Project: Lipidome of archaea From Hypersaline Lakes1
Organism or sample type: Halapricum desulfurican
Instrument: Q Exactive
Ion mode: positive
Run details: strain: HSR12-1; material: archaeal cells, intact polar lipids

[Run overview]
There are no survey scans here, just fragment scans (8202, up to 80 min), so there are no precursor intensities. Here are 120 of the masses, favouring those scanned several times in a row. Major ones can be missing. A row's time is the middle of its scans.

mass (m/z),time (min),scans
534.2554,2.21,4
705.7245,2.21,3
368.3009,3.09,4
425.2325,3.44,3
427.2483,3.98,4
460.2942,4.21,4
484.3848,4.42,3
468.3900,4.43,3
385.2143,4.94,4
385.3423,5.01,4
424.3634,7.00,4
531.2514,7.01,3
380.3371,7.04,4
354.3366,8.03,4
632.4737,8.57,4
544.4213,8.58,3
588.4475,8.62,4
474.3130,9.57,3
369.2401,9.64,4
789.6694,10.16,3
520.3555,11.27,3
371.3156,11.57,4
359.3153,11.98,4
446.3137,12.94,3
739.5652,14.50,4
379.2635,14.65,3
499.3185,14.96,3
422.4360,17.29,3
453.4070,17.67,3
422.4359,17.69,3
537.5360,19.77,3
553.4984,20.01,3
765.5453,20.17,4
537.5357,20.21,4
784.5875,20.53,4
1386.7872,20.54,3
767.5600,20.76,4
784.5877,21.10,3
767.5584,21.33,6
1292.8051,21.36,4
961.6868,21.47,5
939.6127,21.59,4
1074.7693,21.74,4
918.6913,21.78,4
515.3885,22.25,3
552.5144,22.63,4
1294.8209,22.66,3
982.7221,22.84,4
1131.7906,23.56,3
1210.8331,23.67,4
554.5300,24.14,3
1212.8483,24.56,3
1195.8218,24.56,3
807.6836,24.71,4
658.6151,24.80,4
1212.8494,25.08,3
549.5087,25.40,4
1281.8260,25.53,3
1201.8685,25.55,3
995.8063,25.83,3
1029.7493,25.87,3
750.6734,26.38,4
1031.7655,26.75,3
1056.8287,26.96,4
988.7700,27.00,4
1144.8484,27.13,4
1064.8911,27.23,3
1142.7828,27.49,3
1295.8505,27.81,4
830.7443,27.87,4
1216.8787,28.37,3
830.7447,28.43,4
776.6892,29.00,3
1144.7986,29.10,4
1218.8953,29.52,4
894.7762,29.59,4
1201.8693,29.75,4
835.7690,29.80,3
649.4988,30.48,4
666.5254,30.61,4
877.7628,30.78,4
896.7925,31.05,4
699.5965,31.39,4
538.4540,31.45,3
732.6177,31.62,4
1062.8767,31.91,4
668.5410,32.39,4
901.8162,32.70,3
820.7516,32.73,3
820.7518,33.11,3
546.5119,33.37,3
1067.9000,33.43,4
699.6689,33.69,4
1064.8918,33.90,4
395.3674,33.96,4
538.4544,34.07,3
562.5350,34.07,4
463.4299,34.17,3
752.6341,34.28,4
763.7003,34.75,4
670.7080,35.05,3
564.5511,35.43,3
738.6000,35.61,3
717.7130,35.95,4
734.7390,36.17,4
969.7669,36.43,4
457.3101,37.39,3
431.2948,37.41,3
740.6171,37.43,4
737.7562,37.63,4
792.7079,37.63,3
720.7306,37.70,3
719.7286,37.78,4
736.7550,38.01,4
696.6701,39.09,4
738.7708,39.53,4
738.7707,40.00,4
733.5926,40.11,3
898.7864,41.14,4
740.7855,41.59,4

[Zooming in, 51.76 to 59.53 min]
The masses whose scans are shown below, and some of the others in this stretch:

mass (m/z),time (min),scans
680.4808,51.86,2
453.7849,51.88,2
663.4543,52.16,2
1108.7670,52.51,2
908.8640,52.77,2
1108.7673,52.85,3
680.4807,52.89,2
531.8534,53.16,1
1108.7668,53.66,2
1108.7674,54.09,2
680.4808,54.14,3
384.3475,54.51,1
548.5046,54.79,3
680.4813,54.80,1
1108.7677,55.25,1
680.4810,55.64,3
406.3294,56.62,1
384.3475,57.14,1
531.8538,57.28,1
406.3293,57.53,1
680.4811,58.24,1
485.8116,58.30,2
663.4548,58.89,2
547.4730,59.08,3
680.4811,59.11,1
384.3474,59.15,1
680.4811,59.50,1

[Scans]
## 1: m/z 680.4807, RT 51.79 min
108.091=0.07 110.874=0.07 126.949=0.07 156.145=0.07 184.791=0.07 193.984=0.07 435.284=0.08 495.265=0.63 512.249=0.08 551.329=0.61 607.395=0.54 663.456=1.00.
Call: [M+NH4]+ of C42H63O4P, probably Tris(2,4-di-tert-butylphenyl)phosphate, CC(C)(C)c1ccc(OP(=O)(Oc2ccc(C(C)(C)C)cc2C(C)(C)C)Oc2ccc(C(C)(C)C)cc2C(C)(C)C)c(C(C)(C)C)c1. (p = 0.71).
Peaks:
- 607.395 C38H56O4P+
- 663.456 C42H64O4P+
Candidates for C42H63O4P [M+NH4]+, with the chance of each:
- Tris(2,4-di-tert-butylphenyl)phosphate, CC(C)(C)c1ccc(OP(=O)(Oc2ccc(C(C)(C)C)cc2C(C)(C)C)Oc2ccc(C(C)(C)C)cc2C(C)(C)C)c(C(C)(C)C)c1: 0.71
- tris(3,5-ditert-butylphenyl) phosphate, CC(C)(C)c1cc(OP(=O)(Oc2cc(C(C)(C)C)cc(C(C)(C)C)c2)Oc2cc(C(C)(C)C)cc(C(C)(C)C)c2)cc(C(C)(C)C)c1: 0.04
- other: 0.25

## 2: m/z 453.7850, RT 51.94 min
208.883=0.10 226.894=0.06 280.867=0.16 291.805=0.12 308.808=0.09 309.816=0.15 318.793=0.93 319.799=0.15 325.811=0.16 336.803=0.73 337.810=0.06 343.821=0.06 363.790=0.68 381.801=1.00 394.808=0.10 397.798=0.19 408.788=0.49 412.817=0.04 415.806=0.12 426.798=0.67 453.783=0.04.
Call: Reads as inorganic or metal-containing ion. (p = 0.80)

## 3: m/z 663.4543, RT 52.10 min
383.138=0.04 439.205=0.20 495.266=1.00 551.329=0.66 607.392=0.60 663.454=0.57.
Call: [M+H]+ of C42H63O4P, probably Tris(2,4-di-tert-butylphenyl)phosphate, CC(C)(C)c1ccc(OP(=O)(Oc2ccc(C(C)(C)C)cc2C(C)(C)C)Oc2ccc(C(C)(C)C)cc2C(C)(C)C)c(C(C)(C)C)c1.

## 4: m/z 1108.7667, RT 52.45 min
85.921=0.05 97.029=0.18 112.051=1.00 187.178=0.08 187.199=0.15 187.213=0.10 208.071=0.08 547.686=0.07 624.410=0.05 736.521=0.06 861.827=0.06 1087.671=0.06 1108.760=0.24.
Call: Low-mass fragments fit 112.051 C4H6N3O+, 97.029 C5H5O2+. No confident formula. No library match.

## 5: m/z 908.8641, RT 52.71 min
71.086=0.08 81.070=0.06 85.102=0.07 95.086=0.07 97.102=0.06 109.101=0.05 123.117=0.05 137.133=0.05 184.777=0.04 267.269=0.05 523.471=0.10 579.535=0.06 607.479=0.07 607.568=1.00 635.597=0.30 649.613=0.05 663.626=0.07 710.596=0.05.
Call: triacylglycerol; TG 54:0; C57H110O6; [M+NH4]+.
Peaks:
- 71.086 C5H11+
- 81.070 C6H9+
- 85.102 C6H13+
- 95.086 C7H11+
- 97.102 C7H13+
- 109.101 C8H13+
- 123.117 C9H15+
- 137.133 C10H17+
- 267.269 C18H35O+
- 607.568 C39H75O4+

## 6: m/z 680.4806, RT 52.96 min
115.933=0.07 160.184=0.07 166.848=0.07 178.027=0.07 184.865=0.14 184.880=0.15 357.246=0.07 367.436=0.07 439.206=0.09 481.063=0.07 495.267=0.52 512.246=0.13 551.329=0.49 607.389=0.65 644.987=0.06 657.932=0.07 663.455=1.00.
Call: Ion formula C42H67NO4P+; adduct and structure open. Another ion of the same compound would help confirm this.

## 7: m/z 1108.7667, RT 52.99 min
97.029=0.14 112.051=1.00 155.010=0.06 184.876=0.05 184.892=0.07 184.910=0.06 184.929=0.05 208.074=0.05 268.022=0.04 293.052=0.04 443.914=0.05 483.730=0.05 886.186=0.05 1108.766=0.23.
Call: Low-mass fragments fit 112.051 C4H6N3O+, 97.029 C5H5O2+. No confident formula. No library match.

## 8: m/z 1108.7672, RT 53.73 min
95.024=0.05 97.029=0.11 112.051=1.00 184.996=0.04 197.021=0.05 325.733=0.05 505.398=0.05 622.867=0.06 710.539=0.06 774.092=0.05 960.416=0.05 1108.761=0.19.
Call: Low-mass fragments fit 112.051 C4H6N3O+, 97.029 C5H5O2+, 95.024 C4H3N2O+. No confident formula. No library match.

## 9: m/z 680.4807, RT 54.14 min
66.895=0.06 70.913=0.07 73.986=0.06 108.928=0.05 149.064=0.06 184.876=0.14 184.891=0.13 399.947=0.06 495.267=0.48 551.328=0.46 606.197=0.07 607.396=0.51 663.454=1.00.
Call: Ion formula C42H67NO4P+; adduct and structure open. Another ion of the same compound would help confirm this.

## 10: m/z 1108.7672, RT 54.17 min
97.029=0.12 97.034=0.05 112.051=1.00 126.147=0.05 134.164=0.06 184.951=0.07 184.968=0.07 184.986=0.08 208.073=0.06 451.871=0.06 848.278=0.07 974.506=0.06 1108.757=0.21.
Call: Low-mass fragments fit 112.051 C4H6N3O+, 97.029 C5H5O2+. No confident formula. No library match.

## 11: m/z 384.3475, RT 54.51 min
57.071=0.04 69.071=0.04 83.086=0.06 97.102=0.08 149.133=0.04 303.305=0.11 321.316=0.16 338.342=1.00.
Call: Ion formula C23H46NO3+; adduct and structure open.

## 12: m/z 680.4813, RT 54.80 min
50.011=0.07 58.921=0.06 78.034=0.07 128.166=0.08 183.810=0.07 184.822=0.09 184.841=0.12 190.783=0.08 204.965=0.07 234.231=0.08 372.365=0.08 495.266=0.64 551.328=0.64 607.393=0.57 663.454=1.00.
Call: Ion formula C42H67NO4P+; adduct and structure open.

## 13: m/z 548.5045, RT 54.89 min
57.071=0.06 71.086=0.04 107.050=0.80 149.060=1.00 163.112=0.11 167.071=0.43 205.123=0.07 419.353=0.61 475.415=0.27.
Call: [M+NH4]+ of C35H62O3; probably Irganox 1076, CCCCCCCCCCCCCCCCCCOC(=O)CCc1cc(C(C)(C)C)c(O)c(C(C)(C)C)c1 or a near isomer. (p = 0.73).
Peaks:
- 57.071 C4H9+
- 71.086 C5H11+
- 107.050 C7H7O+
- 149.060 C9H9O2+
- 163.112 C11H15O+
- 167.071 C9H11O3+
- 205.123 C13H17O2+

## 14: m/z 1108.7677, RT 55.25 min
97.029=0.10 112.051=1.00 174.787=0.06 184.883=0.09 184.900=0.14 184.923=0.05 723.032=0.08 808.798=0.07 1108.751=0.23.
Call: Low-mass fragments fit 112.051 C4H6N3O+, 97.029 C5H5O2+. No confident formula. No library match.

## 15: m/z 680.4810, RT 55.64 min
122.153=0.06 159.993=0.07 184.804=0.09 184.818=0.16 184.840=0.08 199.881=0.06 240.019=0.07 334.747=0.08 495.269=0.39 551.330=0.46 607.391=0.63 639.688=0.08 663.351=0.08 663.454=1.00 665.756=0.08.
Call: Tentative composition C42H67NO4P+.

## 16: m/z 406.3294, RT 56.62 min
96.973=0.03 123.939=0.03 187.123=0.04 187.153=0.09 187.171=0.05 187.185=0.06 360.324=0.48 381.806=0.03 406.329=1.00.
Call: Tentative composition C23H45NNaO3+. Another ion of the same compound would help confirm this.

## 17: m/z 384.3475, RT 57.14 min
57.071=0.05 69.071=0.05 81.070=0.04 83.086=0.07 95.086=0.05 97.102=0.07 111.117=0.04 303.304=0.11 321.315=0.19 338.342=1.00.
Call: Ion formula C23H46NO3+; adduct and structure open.

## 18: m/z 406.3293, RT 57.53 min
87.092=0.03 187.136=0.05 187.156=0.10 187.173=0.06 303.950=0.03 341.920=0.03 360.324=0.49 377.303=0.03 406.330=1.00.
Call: Neutral losses: CH2O2 to 360.324. Low-mass fragments fit 87.092 C4H11N2+. No confident formula. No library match.

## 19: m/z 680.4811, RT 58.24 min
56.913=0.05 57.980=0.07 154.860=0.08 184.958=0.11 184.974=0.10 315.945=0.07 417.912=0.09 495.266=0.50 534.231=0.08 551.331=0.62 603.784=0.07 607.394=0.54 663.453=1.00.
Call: Ion formula C42H67NO4P+; adduct and structure open. Another ion of the same compound would help confirm this.

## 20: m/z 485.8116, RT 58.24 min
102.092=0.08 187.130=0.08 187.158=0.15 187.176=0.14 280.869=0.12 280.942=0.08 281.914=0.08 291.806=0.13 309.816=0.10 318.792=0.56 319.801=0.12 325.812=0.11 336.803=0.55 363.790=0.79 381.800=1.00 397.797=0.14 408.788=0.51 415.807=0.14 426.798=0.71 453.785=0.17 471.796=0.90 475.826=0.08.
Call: Reads as inorganic or metal-containing ion. (p = 0.80)

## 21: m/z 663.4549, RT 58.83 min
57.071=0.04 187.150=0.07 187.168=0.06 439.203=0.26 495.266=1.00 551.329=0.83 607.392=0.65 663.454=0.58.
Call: [M+H]+ of C42H63O4P, probably Tris(2,4-di-tert-butylphenyl)phosphate, CC(C)(C)c1ccc(OP(=O)(Oc2ccc(C(C)(C)C)cc2C(C)(C)C)Oc2ccc(C(C)(C)C)cc2C(C)(C)C)c(C(C)(C)C)c1.

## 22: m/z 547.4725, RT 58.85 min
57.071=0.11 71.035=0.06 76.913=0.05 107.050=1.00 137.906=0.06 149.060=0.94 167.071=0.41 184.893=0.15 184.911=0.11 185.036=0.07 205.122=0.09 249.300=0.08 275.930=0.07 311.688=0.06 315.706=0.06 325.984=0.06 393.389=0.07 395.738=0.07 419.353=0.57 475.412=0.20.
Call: Tentative composition C35H63O4+. This spectrum alone may not be enough to confirm it. (p = 0.79).
Peaks:
- 57.071 C4H9+
- 107.050 C7H7O+
- 149.060 C9H9O2+
- 167.071 C9H11O3+
- 419.353 C27H47O3+

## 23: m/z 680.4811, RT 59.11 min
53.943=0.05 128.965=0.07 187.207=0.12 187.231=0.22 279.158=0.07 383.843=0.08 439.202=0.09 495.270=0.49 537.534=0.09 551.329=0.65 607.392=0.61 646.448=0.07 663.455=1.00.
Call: Ion formula C42H67NO4P+; adduct and structure open.

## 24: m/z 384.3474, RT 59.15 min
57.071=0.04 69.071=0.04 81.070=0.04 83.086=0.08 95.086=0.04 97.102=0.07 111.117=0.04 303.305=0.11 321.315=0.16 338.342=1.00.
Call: Ion formula C23H46NO3+; adduct and structure open.

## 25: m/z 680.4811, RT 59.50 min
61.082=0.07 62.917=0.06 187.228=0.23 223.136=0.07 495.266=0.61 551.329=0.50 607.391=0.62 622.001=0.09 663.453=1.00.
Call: Ion formula C42H67NO4P+; adduct and structure open. Another ion of the same compound would help confirm this.

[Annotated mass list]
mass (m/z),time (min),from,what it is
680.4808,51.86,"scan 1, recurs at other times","likely Tris(2,4-di-tert-butylphenyl)phosphate, C42H63O4P [M+NH4]+, usually a lab contaminant (perhaps background, or a peak's tail)"
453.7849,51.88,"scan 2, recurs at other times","probably an inorganic or metal-containing ion (perhaps background, or a peak's tail)"
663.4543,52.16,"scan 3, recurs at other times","likely Tris(2,4-di-tert-butylphenyl)phosphate, C42H63O4P [M+H]+, usually a lab contaminant (perhaps background, or a peak's tail)"
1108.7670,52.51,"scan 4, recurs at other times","not assigned (perhaps background, or a peak's tail)"
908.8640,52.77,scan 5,"TG 54:0, C57H110O6 [M+NH4]+"
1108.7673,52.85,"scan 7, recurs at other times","not assigned (perhaps background, or a peak's tail)"
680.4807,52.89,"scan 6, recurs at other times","probably C42H67NO4P+ (perhaps background, or a peak's tail)"
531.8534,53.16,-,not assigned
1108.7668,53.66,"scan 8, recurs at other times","not assigned (perhaps background, or a peak's tail)"
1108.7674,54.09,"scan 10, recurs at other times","not assigned (perhaps background, or a peak's tail)"
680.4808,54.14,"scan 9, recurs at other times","probably C42H67NO4P+ (perhaps background, or a peak's tail)"
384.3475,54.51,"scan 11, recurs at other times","probably C23H46NO3+ (perhaps background, or a peak's tail)"
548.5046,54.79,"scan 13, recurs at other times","likely Irganox 1076 or an isomer, C35H62O3 [M+NH4]+, usually a lab contaminant (perhaps background, or a peak's tail)"
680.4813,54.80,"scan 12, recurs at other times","probably C42H67NO4P+ (perhaps background, or a peak's tail)"
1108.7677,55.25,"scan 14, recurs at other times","not assigned (perhaps background, or a peak's tail)"
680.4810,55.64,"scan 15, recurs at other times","tentatively C42H67NO4P+ (perhaps background, or a peak's tail)"
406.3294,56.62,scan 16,tentatively C23H45NNaO3+
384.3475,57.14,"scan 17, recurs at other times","probably C23H46NO3+ (perhaps background, or a peak's tail)"
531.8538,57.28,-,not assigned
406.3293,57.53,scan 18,not assigned
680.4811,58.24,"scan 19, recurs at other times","probably C42H67NO4P+ (perhaps background, or a peak's tail)"
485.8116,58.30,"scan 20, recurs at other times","probably an inorganic or metal-containing ion (perhaps background, or a peak's tail)"
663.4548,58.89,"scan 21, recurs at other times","likely Tris(2,4-di-tert-butylphenyl)phosphate, C42H63O4P [M+H]+, usually a lab contaminant (perhaps background, or a peak's tail)"
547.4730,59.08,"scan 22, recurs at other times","tentatively C35H63O4+ (perhaps background, or a peak's tail)"
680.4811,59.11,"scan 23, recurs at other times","probably C42H67NO4P+ (perhaps background, or a peak's tail)"
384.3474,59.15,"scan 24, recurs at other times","probably C23H46NO3+ (perhaps background, or a peak's tail)"
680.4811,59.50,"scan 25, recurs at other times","probably C42H67NO4P+ (perhaps background, or a peak's tail)"